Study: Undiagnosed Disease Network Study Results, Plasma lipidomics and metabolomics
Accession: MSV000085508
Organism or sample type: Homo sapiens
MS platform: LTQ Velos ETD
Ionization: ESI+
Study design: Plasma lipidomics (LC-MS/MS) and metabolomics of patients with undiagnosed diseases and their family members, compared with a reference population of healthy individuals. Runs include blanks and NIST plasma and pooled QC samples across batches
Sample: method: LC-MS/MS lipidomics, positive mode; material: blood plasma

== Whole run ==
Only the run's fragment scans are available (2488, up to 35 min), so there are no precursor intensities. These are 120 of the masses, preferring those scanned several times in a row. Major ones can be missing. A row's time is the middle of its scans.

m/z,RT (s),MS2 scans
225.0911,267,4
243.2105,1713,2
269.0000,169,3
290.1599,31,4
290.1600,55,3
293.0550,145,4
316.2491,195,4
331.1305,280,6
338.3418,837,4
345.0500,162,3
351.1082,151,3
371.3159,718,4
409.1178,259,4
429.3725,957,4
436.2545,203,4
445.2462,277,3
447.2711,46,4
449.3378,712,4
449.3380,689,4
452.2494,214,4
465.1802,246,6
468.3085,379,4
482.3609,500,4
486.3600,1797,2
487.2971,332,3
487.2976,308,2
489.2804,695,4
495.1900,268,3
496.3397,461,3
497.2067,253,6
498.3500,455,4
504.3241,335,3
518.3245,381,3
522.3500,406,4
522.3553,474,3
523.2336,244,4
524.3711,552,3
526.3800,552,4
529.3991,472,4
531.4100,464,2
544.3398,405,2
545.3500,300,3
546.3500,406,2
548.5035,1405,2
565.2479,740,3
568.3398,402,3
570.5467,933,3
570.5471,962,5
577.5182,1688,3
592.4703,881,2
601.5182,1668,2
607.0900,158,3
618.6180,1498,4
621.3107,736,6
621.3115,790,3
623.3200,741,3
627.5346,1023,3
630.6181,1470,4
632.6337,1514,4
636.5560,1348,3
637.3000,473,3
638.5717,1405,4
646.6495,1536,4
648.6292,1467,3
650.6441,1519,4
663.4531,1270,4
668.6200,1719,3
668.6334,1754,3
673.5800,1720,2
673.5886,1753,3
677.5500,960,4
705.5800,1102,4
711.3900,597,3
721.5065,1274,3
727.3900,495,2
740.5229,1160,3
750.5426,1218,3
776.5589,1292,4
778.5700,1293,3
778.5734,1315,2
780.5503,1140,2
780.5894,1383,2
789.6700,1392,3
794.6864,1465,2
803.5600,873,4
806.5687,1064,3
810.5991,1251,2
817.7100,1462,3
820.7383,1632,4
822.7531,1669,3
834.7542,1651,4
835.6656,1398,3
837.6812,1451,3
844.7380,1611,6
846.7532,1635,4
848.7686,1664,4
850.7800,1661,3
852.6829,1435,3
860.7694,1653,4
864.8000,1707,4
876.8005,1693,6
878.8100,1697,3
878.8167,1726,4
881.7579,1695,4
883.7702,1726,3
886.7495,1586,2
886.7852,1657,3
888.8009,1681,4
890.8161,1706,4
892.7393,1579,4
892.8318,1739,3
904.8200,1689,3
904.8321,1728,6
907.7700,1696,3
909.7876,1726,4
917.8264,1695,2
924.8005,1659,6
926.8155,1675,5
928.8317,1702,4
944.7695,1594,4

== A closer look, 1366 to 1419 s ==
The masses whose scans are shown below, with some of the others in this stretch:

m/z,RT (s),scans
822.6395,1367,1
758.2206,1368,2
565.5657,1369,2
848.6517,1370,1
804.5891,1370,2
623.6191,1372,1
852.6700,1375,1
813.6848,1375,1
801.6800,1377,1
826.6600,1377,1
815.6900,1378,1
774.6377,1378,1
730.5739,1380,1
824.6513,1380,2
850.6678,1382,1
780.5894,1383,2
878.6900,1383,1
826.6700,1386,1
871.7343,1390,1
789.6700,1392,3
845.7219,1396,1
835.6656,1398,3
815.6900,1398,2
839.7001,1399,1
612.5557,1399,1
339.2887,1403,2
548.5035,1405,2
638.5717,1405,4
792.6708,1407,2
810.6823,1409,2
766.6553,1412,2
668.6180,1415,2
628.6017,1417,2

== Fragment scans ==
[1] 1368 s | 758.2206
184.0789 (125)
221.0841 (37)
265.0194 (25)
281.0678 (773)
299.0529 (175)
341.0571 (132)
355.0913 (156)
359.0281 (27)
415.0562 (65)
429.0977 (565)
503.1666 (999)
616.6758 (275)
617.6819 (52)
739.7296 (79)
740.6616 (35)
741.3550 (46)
Reads as siloxane background ion. This scan alone may not settle the call.

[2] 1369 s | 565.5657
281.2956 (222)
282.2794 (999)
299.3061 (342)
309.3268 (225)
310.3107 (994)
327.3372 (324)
Likely N-[2-(hexadecanoylamino)ethyl]octadecanamide, CCCCCCCCCCCCCCCCCC(=O)NCCNC(=O)CCCCCCCCCCCCCCC or a close isomer (C36H72N2O2, [M+H]+). Class: Fatty Acyls.
Fragment ions: m/z 281.2956 C18H37N2+; m/z 282.2794 C18H36NO+; m/z 299.3061 C18H39N2O+; m/z 309.3268 C20H41N2+; m/z 310.3107 C20H40NO+; m/z 327.3372 C20H43N2O+

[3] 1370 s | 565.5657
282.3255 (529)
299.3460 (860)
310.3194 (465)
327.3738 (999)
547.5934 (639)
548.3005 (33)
The ion is C36H73N2O2+. This scan alone may not settle the call. Much of the strong signal is not assigned to this ion.

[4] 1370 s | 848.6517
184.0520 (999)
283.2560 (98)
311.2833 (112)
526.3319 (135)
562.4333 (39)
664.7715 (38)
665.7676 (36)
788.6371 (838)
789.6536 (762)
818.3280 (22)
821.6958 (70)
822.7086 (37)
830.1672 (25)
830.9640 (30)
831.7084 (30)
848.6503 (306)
Ion C50H91NO7P+, likely [M+H]+ of C50H90NO7P; structure open. This scan alone may not settle the call.
Fragment ions: m/z 789.6536 C49H90O5P+; m/z 848.6503 C50H91NO7P+ precursor

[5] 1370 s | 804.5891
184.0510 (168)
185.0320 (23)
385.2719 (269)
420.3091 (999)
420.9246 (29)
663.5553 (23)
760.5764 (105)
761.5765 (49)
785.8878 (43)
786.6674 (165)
Best ion formula, uncertain: C47H83NO7P+.

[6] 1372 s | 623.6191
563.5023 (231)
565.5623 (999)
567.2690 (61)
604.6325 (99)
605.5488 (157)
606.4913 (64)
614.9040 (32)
Reads as inorganic or metal-containing ion. This scan alone may not settle the call.

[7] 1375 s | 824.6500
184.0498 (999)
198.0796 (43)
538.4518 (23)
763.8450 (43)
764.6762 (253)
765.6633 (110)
Best ion formula, uncertain: C48H91NO7P+. This scan alone may not settle the call.

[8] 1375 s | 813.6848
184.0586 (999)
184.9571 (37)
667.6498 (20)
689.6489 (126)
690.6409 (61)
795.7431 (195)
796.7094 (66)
Best ion formula, uncertain: C47H94N2O6P+. This scan alone may not settle the call.

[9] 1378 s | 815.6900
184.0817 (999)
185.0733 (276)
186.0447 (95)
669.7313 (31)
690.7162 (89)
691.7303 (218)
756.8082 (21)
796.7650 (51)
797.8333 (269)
Best ion formula, uncertain: C47H94N2O6P+. The selected precursor is its M+2 isotope peak.

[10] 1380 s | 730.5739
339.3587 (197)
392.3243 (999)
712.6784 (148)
The ion is C41H81NO7P+. This scan alone may not settle the call. Much of the strong signal is not assigned to this ion.

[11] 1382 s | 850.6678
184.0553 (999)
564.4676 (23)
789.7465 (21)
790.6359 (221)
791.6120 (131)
The ion is C50H93NO7P+. This scan alone may not settle the call. Much of the strong signal is not assigned to this ion.

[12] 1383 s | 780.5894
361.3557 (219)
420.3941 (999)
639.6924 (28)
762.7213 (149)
The ion is C45H83NO7P+. This scan alone may not settle the call.

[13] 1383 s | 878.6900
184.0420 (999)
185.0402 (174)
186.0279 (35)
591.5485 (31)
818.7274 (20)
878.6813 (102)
Best ion formula, uncertain: C52H95NO7P+. The selected precursor is its M+2 isotope peak.

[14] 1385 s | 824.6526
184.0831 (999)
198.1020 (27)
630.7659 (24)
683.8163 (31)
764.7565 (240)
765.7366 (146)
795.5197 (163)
Best ion formula, uncertain: C48H91NO7P+.

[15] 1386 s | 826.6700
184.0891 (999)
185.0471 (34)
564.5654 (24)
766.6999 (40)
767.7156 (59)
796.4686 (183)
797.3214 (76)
Likely the lipid PC O-40:3 (C48H92NO7P, [M+H]+). This scan alone may not settle the call.

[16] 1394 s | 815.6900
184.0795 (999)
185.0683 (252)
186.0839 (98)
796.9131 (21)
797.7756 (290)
Best ion formula, uncertain: C47H94N2O6P+. The selected precursor is its M+2 isotope peak.

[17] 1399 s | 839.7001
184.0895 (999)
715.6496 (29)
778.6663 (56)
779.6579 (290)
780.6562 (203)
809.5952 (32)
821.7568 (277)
Likely the lipid SM 44:3;O2 (C49H95N2O6P, [M+H]+). This scan alone may not settle the call.
Fragment ions: m/z 779.6579 C47H90NO5P+•

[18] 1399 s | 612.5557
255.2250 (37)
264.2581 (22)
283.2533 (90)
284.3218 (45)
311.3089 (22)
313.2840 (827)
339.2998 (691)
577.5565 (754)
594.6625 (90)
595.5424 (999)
Best ion formula, uncertain: C37H74NO5+. Much of the strong signal is not assigned to this ion.

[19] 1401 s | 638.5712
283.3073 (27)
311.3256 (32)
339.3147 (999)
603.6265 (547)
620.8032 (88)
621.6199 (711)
Best ion formula, uncertain: C39H76NO5+. This scan alone may not settle the call. Much of the strong signal is not assigned to this ion.

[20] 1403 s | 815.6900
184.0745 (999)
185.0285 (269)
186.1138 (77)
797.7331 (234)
Best ion formula, uncertain: C47H94N2O6P+. The selected precursor is its M+2 isotope peak.

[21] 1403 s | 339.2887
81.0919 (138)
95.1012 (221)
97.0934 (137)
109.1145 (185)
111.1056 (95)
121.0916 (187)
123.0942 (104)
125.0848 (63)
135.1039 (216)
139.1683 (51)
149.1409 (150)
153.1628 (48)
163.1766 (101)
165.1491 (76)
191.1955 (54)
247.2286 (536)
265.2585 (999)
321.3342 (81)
Best ion formula, uncertain: C21H39O3+. This scan alone may not settle the call.

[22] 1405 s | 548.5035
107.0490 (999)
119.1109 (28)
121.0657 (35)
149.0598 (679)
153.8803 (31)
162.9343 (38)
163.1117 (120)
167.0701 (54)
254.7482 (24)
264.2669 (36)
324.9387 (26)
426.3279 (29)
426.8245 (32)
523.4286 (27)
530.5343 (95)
Likely Irganox 1076, CCCCCCCCCCCCCCCCCCOC(=O)CCc1cc(C(C)(C)C)c(O)c(C(C)(C)C)c1 or a close isomer (C35H62O3, [M+NH4]+).
Ranked candidates for C35H62O3 [M+NH4]+: Irganox 1076, CCCCCCCCCCCCCCCCCCOC(=O)CCc1cc(C(C)(C)C)c(O)c(C(C)(C)C)c1, p=0.39; docosyl 3-(3-tert-butyl-4-hydroxyphenyl)propanoate, CCCCCCCCCCCCCCCCCCCCCCOC(=O)CCc1ccc(O)c(C(C)(C)C)c1, p=0.13; hexacosyl 3-(4-hydroxyphenyl)propanoate, CCCCCCCCCCCCCCCCCCCCCCCCCCOC(=O)CCc1ccc(O)cc1, p=0.07; CCCCCCCCCCCCCCC(CCC)OC(=O)CCc1cc(C(C)(C)C)c(O)c(C(C)(C)C)c1, p=0.04; CCCCCCCCCCCC(CCCCCC)OC(=O)CCc1cc(C(C)(C)C)c(O)c(C(C)(C)C)c1, p=0.04; something else, p=0.33
Fragment ions: m/z 107.0490 C7H7O+; m/z 149.0598 C9H9O2+; m/z 163.1117 C11H15O+; m/z 167.0701 C9H11O3+

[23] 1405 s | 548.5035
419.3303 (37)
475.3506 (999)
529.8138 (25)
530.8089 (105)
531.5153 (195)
The ion is C35H66NO3+. This scan alone may not settle the call. Much of the strong signal is not assigned to this ion.

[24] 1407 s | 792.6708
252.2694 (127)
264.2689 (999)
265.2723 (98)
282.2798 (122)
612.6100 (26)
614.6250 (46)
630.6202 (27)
Likely the lipid HexCer 42:2;O2 (C48H91NO8, [M+H-H2O]+).
Fragment ions: m/z 252.2694 C17H34N+; m/z 264.2689 C18H34N+; m/z 282.2798 C18H36NO+; m/z 614.6250 C42H80NO+

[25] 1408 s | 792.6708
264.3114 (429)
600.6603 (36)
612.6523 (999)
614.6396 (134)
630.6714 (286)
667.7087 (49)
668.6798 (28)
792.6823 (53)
The ion is C48H90NO7+. This scan alone may not settle the call.

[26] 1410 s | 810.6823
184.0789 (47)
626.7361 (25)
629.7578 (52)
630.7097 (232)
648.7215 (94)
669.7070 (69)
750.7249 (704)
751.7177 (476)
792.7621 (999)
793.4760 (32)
Best ion formula, uncertain: C48H92NO8+. This scan alone may not settle the call. Much of the strong signal is not assigned to this ion.

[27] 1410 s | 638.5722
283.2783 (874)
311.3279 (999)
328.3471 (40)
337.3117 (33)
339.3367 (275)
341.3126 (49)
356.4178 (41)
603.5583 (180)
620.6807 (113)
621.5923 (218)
Best ion formula, uncertain: C39H76NO5+. This scan alone may not settle the call.

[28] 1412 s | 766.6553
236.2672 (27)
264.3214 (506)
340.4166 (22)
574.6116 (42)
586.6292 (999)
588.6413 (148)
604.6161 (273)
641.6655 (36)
Ion C46H88NO7+, likely [M+H-H2O]+ of C46H89NO8; structure open. This scan alone may not settle the call.
Fragment ions: m/z 586.6292 C41H80N+

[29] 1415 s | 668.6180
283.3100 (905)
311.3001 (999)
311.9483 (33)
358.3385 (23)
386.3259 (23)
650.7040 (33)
The ion is C41H82NO5+. This scan alone may not settle the call. Much of the strong signal is not assigned to this ion.

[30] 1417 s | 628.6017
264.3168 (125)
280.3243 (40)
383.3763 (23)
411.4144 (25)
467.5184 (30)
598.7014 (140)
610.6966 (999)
The ion is C42H78NO2+. This scan alone may not settle the call. Much of the strong signal is not assigned to this ion.

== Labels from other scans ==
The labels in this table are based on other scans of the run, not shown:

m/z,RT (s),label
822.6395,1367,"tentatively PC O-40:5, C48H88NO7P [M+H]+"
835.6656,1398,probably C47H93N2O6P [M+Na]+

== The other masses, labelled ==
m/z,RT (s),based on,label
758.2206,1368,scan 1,probably a siloxane background ion
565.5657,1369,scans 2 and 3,"likely N-[2-(hexadecanoylamino)ethyl]octadecanamide or an isomer, C36H72N2O2 [M+H]+, usually a lab contaminant"
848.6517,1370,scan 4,probably C50H90NO7P [M+H]+
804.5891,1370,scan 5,tentatively C47H83NO7P+
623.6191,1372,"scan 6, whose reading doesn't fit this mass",unknown
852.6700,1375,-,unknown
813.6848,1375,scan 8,tentatively C47H94N2O6P+
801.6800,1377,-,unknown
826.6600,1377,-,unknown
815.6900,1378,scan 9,perhaps an isotope peak of C47H94N2O6P+
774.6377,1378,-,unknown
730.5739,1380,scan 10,probably C41H81NO7P+ (the spectrum may be mixed)
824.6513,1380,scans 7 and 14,tentatively C48H91NO7P+
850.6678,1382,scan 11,probably C50H93NO7P+ (the spectrum may be mixed)
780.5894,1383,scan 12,probably C45H83NO7P+
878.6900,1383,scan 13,perhaps an isotope peak of C52H95NO7P+
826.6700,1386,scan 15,"likely PC O-40:3, C48H92NO7P [M+H]+"
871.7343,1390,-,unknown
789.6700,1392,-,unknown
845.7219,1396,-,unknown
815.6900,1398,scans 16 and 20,perhaps an isotope peak of C47H94N2O6P+
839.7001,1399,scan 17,"likely SM 44:3;O2, C49H95N2O6P [M+H]+"
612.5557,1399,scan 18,tentatively C37H74NO5+ (the spectrum may be mixed)
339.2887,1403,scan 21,tentatively C21H39O3+
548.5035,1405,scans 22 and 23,"likely Irganox 1076 or an isomer, C35H62O3 [M+NH4]+, usually a lab contaminant"
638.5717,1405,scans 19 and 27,tentatively C39H76NO5+ (the spectrum may be mixed)
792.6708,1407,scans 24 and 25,"likely HexCer 42:2;O2, C48H91NO8 [M+H-H2O]+"
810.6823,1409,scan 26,tentatively C48H92NO8+ (the spectrum may be mixed)
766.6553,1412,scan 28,probably C46H89NO8 [M+H-H2O]+
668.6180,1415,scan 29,probably C41H82NO5+ (the spectrum may be mixed)
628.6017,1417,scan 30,probably C42H78NO2+ (the spectrum may be mixed)